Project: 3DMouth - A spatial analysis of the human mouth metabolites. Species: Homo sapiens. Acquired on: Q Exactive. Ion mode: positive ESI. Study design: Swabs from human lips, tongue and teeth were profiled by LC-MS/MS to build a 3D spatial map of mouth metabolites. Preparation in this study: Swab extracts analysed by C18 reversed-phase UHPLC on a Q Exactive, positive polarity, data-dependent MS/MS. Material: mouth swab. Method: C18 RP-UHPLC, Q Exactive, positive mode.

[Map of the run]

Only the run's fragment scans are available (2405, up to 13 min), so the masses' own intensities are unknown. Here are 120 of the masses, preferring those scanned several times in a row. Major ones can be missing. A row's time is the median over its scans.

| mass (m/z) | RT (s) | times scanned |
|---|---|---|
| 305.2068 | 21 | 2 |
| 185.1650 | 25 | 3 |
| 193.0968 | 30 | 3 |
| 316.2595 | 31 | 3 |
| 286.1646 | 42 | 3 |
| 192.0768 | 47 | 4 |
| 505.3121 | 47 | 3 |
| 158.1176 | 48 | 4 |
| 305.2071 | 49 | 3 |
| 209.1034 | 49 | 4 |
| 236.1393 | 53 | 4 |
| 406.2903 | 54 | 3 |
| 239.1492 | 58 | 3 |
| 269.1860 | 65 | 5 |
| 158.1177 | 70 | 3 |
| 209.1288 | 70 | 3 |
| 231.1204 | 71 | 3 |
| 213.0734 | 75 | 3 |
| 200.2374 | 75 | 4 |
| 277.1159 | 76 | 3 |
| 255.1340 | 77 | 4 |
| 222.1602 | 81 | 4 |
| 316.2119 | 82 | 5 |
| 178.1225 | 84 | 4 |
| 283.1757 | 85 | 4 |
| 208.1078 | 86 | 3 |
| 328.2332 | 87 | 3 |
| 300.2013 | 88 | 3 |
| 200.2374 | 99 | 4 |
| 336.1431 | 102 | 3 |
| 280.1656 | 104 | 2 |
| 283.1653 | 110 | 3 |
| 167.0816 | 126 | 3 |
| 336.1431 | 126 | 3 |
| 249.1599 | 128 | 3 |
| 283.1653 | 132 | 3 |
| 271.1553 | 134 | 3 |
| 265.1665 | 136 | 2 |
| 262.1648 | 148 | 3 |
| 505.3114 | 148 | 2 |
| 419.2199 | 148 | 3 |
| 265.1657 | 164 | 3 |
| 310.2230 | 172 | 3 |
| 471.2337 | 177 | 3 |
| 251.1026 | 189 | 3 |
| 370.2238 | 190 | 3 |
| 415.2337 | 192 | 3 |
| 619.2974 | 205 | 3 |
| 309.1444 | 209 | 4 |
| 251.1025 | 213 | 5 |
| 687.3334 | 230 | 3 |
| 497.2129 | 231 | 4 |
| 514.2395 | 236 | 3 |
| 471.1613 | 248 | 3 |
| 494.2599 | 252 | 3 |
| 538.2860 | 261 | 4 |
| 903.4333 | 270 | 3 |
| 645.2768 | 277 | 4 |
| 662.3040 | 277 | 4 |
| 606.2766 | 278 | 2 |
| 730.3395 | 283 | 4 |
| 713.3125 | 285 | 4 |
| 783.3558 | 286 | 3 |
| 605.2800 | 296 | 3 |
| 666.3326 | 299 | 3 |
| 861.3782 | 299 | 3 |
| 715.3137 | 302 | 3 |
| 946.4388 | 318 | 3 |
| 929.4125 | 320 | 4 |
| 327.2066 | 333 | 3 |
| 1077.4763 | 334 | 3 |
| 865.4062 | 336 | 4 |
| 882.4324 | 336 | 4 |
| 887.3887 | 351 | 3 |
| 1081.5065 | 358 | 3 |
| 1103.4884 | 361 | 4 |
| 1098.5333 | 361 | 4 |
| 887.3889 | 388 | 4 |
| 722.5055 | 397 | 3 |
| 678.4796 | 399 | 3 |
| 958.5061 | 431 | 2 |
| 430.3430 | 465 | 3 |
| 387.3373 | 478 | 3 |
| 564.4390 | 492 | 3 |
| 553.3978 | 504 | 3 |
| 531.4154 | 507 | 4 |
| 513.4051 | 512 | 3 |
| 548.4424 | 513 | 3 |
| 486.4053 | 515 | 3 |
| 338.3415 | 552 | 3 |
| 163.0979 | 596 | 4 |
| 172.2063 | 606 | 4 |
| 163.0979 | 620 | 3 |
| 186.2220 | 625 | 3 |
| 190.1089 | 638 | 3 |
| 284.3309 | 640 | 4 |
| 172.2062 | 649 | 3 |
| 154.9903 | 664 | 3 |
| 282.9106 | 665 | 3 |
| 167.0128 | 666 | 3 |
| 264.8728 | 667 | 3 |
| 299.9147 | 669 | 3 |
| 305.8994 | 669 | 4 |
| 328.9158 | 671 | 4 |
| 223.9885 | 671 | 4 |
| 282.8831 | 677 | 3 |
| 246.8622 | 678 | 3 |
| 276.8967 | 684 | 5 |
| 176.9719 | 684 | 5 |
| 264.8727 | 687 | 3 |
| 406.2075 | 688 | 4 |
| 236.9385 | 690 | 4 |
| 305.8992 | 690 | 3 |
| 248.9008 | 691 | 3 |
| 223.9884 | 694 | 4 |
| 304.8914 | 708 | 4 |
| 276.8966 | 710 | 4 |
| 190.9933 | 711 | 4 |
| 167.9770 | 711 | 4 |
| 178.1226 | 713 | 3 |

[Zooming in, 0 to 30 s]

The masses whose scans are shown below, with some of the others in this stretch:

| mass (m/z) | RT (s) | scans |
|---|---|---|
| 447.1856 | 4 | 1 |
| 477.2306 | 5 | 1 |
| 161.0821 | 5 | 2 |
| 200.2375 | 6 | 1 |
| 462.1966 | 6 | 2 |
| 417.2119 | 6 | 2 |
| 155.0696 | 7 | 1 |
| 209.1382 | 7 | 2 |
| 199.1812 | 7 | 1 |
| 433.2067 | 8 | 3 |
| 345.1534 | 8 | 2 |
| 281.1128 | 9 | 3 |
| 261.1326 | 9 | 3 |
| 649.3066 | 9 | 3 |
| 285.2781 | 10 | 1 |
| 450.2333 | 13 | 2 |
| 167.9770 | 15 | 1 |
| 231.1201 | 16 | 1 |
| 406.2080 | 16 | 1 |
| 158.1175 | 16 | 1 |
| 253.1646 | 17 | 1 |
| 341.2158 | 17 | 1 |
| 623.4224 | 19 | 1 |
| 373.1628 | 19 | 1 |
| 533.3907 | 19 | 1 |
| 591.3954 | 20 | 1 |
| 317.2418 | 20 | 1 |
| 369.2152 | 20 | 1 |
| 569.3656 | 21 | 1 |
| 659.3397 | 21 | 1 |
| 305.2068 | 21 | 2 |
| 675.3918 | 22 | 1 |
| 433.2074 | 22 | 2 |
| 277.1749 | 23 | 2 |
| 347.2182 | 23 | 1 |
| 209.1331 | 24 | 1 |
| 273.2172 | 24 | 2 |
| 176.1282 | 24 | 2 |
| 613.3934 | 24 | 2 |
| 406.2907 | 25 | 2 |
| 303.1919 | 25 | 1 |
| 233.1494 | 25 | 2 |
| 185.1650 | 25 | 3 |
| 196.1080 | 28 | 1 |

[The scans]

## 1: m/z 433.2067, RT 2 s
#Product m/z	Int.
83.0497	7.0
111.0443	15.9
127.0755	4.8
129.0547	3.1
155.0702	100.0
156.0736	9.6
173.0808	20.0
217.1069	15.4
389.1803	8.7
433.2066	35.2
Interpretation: Tentatively 1,4,7,14,17,20-hexaoxacyclohexacosane-8,13,21,26-tetrone, O=C1CCCCC(=O)OCCOCCOC(=O)CCCCC(=O)OCCOCCO1 (C20H32O10, [M+H]+).
Peak assignments: 83.0497 C5H7O+ | 111.0443 C6H7O2+ | 127.0755 C7H11O2+ | 217.1069 C10H17O5+ | 389.1803 C18H29O9+ (loss of C2H4O) | 433.2066 C20H33O10+ (precursor)
Possible structures for C20H32O10 [M+H]+ (probability): 1,4,7,14,17,20-hexaoxacyclohexacosane-8,13,21,26-tetrone, O=C1CCCCC(=O)OCCOCCOC(=O)CCCCC(=O)OCCOCCO1 (67%) | other (33%)

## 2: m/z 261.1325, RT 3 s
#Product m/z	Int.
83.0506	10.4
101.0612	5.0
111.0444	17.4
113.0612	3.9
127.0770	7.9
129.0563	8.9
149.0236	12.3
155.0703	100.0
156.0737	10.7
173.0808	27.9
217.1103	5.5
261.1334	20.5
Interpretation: Likely magnesium adduct ion: MgC12H19N3O2+.

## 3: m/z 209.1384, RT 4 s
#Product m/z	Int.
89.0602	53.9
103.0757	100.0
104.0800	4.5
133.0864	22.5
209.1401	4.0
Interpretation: Likely COCCOCCOCCOCCO (C9H20O5, [M+H]+). Likely class: Organooxygen compounds.
Peak assignments: 89.0602 C4H9O2+ | 103.0757 C5H11O2+ from *CCOCCOC | 133.0864 C6H13O3+ (loss of C3H8O2) | 209.1401 C9H21O5+ (precursor)
Possible structures for C9H20O5 [M+H]+ (probability): COCCOCCOCCOCCO (71%) | other (29%)

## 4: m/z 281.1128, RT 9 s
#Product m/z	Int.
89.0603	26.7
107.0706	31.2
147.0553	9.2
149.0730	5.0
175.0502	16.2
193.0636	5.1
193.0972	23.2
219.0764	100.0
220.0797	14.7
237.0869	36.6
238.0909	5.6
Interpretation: Ranked ion formulas (unconfirmed): C13H17N2O5+ 0.29. Fragments with one fitting formula: 107.0706 C4H11O3+, 89.0603 C4H9O2+. Commonly read as 89.0603 (polyethylene glycol unit), though other structures fit.

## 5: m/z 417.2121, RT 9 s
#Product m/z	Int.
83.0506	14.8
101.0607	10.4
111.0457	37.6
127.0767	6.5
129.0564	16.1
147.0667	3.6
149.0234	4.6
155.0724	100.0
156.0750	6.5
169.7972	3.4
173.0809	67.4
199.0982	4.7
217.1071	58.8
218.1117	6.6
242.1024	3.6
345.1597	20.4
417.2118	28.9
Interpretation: Likely formula C20H32O9 ([M+H]+, ion C20H33O9+).
Peak assignments: 83.0506 C5H7O+ | 101.0607 C5H9O2+ | 111.0457 C6H7O2+ | 127.0767 C7H11O2+ | 129.0564 C6H9O3+ | 149.0234 C8H5O3+ | 199.0982 C10H15O4+ | 217.1071 C10H17O5+ | 417.2118 C20H33O9+ (precursor)
Possible structures for C20H32O9 [M+H]+ (probability): O=C1CCCCC(=O)OCCOCCOC(=O)CCCCC(=O)OCCCCO1 (in silico) (12%) | CC1CCOC(=O)CCCCC(=O)OCCOCCOC(=O)CCCCC(=O)O1 (in silico) (3%) | other (85%)

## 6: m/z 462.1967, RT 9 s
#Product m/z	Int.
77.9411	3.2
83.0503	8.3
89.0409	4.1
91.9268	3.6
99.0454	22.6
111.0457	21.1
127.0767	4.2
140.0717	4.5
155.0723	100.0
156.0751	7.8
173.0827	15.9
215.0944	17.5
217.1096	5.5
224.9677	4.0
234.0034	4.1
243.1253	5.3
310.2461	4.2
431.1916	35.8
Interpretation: Fragments with one fitting formula: 111.0457 C6H7O2+, 99.0454 C5H7O2+.

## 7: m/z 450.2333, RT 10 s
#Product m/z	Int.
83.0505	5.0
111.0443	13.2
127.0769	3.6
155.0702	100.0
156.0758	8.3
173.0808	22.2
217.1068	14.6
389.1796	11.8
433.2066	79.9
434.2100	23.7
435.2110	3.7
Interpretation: Likely 1,4,7,14,17,20-hexaoxacyclohexacosane-8,13,21,26-tetrone, O=C1CCCCC(=O)OCCOCCOC(=O)CCCCC(=O)OCCOCCO1 (C20H32O10, [M+NH4]+). Likely class: Carboxylic acids and derivatives.
Peak assignments: 83.0505 C5H7O+ | 111.0443 C6H7O2+ | 217.1068 C10H17O5+ | 389.1796 C18H29O9+ (loss of C2H7NO) | 433.2066 C20H33O10+ (loss of NH3)
Possible structures for C20H32O10 [M+NH4]+ (probability): 1,4,7,14,17,20-hexaoxacyclohexacosane-8,13,21,26-tetrone, O=C1CCCCC(=O)OCCOCCOC(=O)CCCCC(=O)OCCOCCO1 (74%) | other (26%)

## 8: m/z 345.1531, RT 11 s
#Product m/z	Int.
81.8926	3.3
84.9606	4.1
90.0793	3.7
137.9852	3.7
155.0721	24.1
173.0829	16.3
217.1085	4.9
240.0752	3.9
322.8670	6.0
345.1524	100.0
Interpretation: Tentative composition C16H25O8+. May be an in-source fragment.
Peak assignments: 217.1085 C10H17O5+ | 345.1524 C16H25O8+ (precursor)

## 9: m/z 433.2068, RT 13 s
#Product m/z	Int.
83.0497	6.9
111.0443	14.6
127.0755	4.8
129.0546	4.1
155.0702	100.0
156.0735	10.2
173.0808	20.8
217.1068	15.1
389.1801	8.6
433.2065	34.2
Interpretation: Tentatively 1,4,7,14,17,20-hexaoxacyclohexacosane-8,13,21,26-tetrone, O=C1CCCCC(=O)OCCOCCOC(=O)CCCCC(=O)OCCOCCO1 (C20H32O10, [M+H]+). Likely class: Carboxylic acids and derivatives.
Peak assignments: 83.0497 C5H7O+ | 111.0443 C6H7O2+ | 127.0755 C7H11O2+ | 129.0546 C6H9O3+ | 217.1068 C10H17O5+ | 389.1801 C18H29O9+ (loss of C2H4O) | 433.2065 C20H33O10+ (precursor)
Possible structures for C20H32O10 [M+H]+ (probability): 1,4,7,14,17,20-hexaoxacyclohexacosane-8,13,21,26-tetrone, O=C1CCCCC(=O)OCCOCCOC(=O)CCCCC(=O)OCCOCCO1 (67%) | other (33%)

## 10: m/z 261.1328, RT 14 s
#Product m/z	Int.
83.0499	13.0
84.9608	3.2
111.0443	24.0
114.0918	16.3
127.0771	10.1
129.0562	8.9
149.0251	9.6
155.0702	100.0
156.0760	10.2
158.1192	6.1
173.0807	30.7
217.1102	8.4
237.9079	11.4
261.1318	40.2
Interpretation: Likely magnesium adduct ion: MgC12H19N3O2+.

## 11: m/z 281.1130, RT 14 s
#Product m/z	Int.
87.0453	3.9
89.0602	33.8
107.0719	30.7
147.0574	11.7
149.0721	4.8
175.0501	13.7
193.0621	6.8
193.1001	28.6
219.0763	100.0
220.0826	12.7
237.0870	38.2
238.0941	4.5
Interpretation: Tentative composition C13H17N2O5+. This scan alone may not settle the call.
Peak assignments: 89.0602 C4H9O2+ | 107.0719 C4H11O3+ | 149.0721 C8H9N2O+ | 175.0501 C9H7N2O2+ | 193.0621 C9H9N2O3+ (loss of C4H8O2) | 219.0763 C11H11N2O3+ (loss of C2H6O2) | 237.0870 C11H13N2O4+ (loss of C2H4O)
Possible structures for C13H18N2O6 [M+H-H2O]+ (probability): Cc1ccc(NC(=O)OCCO)cc1NC(=O)OCCO (18%) | other (82%)

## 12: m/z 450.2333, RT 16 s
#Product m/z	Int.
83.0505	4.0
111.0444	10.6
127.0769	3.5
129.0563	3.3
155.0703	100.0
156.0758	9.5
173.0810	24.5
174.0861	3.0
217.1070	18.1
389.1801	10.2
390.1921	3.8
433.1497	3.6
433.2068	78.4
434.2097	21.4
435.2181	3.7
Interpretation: Likely 1,4,7,14,17,20-hexaoxacyclohexacosane-8,13,21,26-tetrone, O=C1CCCCC(=O)OCCOCCOC(=O)CCCCC(=O)OCCOCCO1 (C20H32O10, [M+NH4]+). Likely class: Carboxylic acids and derivatives.
Peak assignments: 111.0444 C6H7O2+ | 217.1070 C10H17O5+ | 389.1801 C18H29O9+ (loss of C2H7NO) | 433.2068 C20H33O10+ (loss of NH3)
Possible structures for C20H32O10 [M+NH4]+ (probability): 1,4,7,14,17,20-hexaoxacyclohexacosane-8,13,21,26-tetrone, O=C1CCCCC(=O)OCCOCCOC(=O)CCCCC(=O)OCCOCCO1 (74%) | other (26%)

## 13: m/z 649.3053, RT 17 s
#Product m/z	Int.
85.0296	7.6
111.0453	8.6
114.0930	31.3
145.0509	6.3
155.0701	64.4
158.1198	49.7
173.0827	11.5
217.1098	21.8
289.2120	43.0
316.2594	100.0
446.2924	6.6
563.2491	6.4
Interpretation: Fragments with one fitting formula: 114.0930 C6H12NO+, 85.0296 C4H5O2+.

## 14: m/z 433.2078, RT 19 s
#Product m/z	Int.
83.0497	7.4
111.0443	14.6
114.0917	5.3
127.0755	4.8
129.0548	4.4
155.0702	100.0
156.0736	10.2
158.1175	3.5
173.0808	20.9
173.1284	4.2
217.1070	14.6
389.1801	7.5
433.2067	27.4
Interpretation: Tentatively 1,4,7,14,17,20-hexaoxacyclohexacosane-8,13,21,26-tetrone, O=C1CCCCC(=O)OCCOCCOC(=O)CCCCC(=O)OCCOCCO1 (C20H32O10, [M+H]+). Likely class: Carboxylic acids and derivatives.
Peak assignments: 83.0497 C5H7O+ | 111.0443 C6H7O2+ | 127.0755 C7H11O2+ | 129.0548 C6H9O3+ | 217.1070 C10H17O5+ | 389.1801 C18H29O9+ (loss of C2H4O) | 433.2067 C20H33O10+ (precursor)
Possible structures for C20H32O10 [M+H]+ (probability): 1,4,7,14,17,20-hexaoxacyclohexacosane-8,13,21,26-tetrone, O=C1CCCCC(=O)OCCOCCOC(=O)CCCCC(=O)OCCOCCO1 (67%) | other (33%)

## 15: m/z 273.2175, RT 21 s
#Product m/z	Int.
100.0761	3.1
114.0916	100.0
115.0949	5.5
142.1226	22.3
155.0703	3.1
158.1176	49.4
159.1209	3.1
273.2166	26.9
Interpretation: Ranked ion formulas (unconfirmed): C14H29N2O3+ 0.72. The first would be C14H28N2O3 as [M+H]+. If C14H29N2O3+: fragment formulas: 158.1176 C8H16NO2+, 142.1226 C8H16NO+, 114.0916 C6H12NO+.

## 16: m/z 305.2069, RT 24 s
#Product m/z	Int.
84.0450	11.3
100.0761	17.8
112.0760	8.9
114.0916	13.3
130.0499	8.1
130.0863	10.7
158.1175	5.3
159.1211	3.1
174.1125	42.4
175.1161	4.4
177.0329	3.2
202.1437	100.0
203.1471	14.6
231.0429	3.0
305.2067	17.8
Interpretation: Ranked ion formulas (unconfirmed): C14H29N2O5+ 0.80. The first would be C14H28N2O5 as [M+H]+. If C14H29N2O5+: assigned product ions: 202.1437 C10H20NO3+, 174.1125 C8H16NO3+, 158.1175 C8H16NO2+, 130.0863 C6H12NO2+, 130.0499 C5H8NO3+, 114.0916 C6H12NO+, 112.0760 C6H10NO+, 100.0761 C5H10NO+, 84.0450 C4H6NO+.

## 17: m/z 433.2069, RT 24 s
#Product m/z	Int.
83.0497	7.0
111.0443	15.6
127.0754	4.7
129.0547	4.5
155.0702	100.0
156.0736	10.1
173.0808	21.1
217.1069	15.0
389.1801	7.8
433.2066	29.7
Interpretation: Tentatively 1,4,7,14,17,20-hexaoxacyclohexacosane-8,13,21,26-tetrone, O=C1CCCCC(=O)OCCOCCOC(=O)CCCCC(=O)OCCOCCO1 (C20H32O10, [M+H]+). Likely class: Carboxylic acids and derivatives.
Peak assignments: 83.0497 C5H7O+ | 111.0443 C6H7O2+ | 127.0754 C7H11O2+ | 129.0547 C6H9O3+ | 217.1069 C10H17O5+ | 389.1801 C18H29O9+ (loss of C2H4O) | 433.2066 C20H33O10+ (precursor)
Possible structures for C20H32O10 [M+H]+ (probability): 1,4,7,14,17,20-hexaoxacyclohexacosane-8,13,21,26-tetrone, O=C1CCCCC(=O)OCCOCCOC(=O)CCCCC(=O)OCCOCCO1 (67%) | other (33%)

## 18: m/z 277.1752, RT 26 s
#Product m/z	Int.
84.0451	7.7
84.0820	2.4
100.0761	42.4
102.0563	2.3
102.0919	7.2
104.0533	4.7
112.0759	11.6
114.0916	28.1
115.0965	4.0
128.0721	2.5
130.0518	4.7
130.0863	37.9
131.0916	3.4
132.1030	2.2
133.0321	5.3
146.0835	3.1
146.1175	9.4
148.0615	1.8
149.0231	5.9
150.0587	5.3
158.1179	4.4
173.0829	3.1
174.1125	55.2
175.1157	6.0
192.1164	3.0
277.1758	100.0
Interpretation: Likely formula C12H24N2O5 ([M+H]+, ion C12H25N2O5+).
Peak assignments: 84.0451 C4H6NO+ | 84.0820 C5H10N+ | 100.0761 C5H10NO+ | 102.0563 C4H8NO2+ | 102.0919 C5H12NO+ | 112.0759 C6H10NO+ | 114.0916 C6H12NO+ | 128.0721 C6H10NO2+ | 130.0518 C5H8NO3+ | 130.0863 C6H12NO2+ | 146.1175 C7H16NO2+ | 149.0231 C8H5O3+ | 158.1179 C8H16NO2+ | 174.1125 C8H16NO3+ | 277.1758 C12H25N2O5+ (precursor)
Possible structures for C12H24N2O5 [M+H]+ (probability): [O-][N+]1(CCOCC[N+]2([O-])CCOCC2)CCOCC1 (in silico) (15%) | 4-[2-(2-morpholin-4-yloxyethoxy)ethoxy]morpholine, C(CON1CCOCC1)OCCON1CCOCC1 (4%) | other (81%)

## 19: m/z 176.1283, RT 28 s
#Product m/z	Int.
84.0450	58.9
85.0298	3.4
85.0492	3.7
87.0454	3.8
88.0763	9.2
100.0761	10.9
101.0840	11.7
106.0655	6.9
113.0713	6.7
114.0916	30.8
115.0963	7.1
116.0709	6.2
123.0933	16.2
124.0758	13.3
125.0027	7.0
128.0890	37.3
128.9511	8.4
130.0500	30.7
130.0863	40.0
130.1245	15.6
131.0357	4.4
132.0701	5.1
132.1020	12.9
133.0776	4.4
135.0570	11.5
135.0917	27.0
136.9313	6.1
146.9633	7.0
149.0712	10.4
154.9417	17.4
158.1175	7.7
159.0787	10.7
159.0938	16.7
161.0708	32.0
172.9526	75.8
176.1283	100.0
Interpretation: Likely formula C8H17NO3 ([M+H]+, ion C8H18NO3+).

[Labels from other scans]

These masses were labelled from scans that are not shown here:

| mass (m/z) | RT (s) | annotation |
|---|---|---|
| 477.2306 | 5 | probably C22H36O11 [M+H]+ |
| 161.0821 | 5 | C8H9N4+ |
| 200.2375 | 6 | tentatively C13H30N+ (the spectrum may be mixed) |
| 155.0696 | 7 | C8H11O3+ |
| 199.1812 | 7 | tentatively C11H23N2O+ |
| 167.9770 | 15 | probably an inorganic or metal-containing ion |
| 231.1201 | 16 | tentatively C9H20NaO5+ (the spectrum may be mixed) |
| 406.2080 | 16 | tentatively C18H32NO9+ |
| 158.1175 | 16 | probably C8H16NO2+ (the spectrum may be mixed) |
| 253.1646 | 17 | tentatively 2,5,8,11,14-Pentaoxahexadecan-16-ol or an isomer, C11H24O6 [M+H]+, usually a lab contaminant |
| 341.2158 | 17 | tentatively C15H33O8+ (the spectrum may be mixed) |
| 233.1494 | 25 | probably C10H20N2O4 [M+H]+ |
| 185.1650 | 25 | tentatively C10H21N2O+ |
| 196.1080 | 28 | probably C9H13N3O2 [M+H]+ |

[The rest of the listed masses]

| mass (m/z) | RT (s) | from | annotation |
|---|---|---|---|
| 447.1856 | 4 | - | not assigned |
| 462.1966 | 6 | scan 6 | not assigned |
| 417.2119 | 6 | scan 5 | probably C20H32O9 [M+H]+ |
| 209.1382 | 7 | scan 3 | likely COCCOCCOCCOCCO, C9H20O5 [M+H]+, usually a lab contaminant |
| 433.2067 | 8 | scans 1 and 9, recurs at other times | tentatively 1,4,7,14,17,20-hexaoxacyclohexacosane-8,13,21,26-tetrone, C20H32O10 [M+H]+, usually a lab contaminant (perhaps background, or a peak's tail) |
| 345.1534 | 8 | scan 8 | tentatively C16H25O8+ |
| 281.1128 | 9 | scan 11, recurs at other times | tentatively C13H17N2O5+ (perhaps background, or a peak's tail) |
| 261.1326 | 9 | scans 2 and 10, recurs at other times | probably a magnesium adduct ion (perhaps background, or a peak's tail) |
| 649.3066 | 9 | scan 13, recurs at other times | not assigned (perhaps background, or a peak's tail) |
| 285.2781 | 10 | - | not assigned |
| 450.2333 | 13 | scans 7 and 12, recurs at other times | likely 1,4,7,14,17,20-hexaoxacyclohexacosane-8,13,21,26-tetrone, C20H32O10 [M+NH4]+, usually a lab contaminant (perhaps background, or a peak's tail) |
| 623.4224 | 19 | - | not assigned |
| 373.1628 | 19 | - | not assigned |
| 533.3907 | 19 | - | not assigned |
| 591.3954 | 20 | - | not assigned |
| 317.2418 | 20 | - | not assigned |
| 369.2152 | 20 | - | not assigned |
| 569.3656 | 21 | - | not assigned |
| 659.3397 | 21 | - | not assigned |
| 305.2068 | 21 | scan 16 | not assigned |
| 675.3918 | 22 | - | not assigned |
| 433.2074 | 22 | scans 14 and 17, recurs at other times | tentatively 1,4,7,14,17,20-hexaoxacyclohexacosane-8,13,21,26-tetrone, C20H32O10 [M+H]+, usually a lab contaminant (perhaps background, or a peak's tail) |
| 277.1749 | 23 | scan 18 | probably C12H24N2O5 [M+H]+ |
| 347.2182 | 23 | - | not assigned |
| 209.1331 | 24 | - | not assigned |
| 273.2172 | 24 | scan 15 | not assigned |
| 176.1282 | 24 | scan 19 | probably C8H17NO3 [M+H]+ |
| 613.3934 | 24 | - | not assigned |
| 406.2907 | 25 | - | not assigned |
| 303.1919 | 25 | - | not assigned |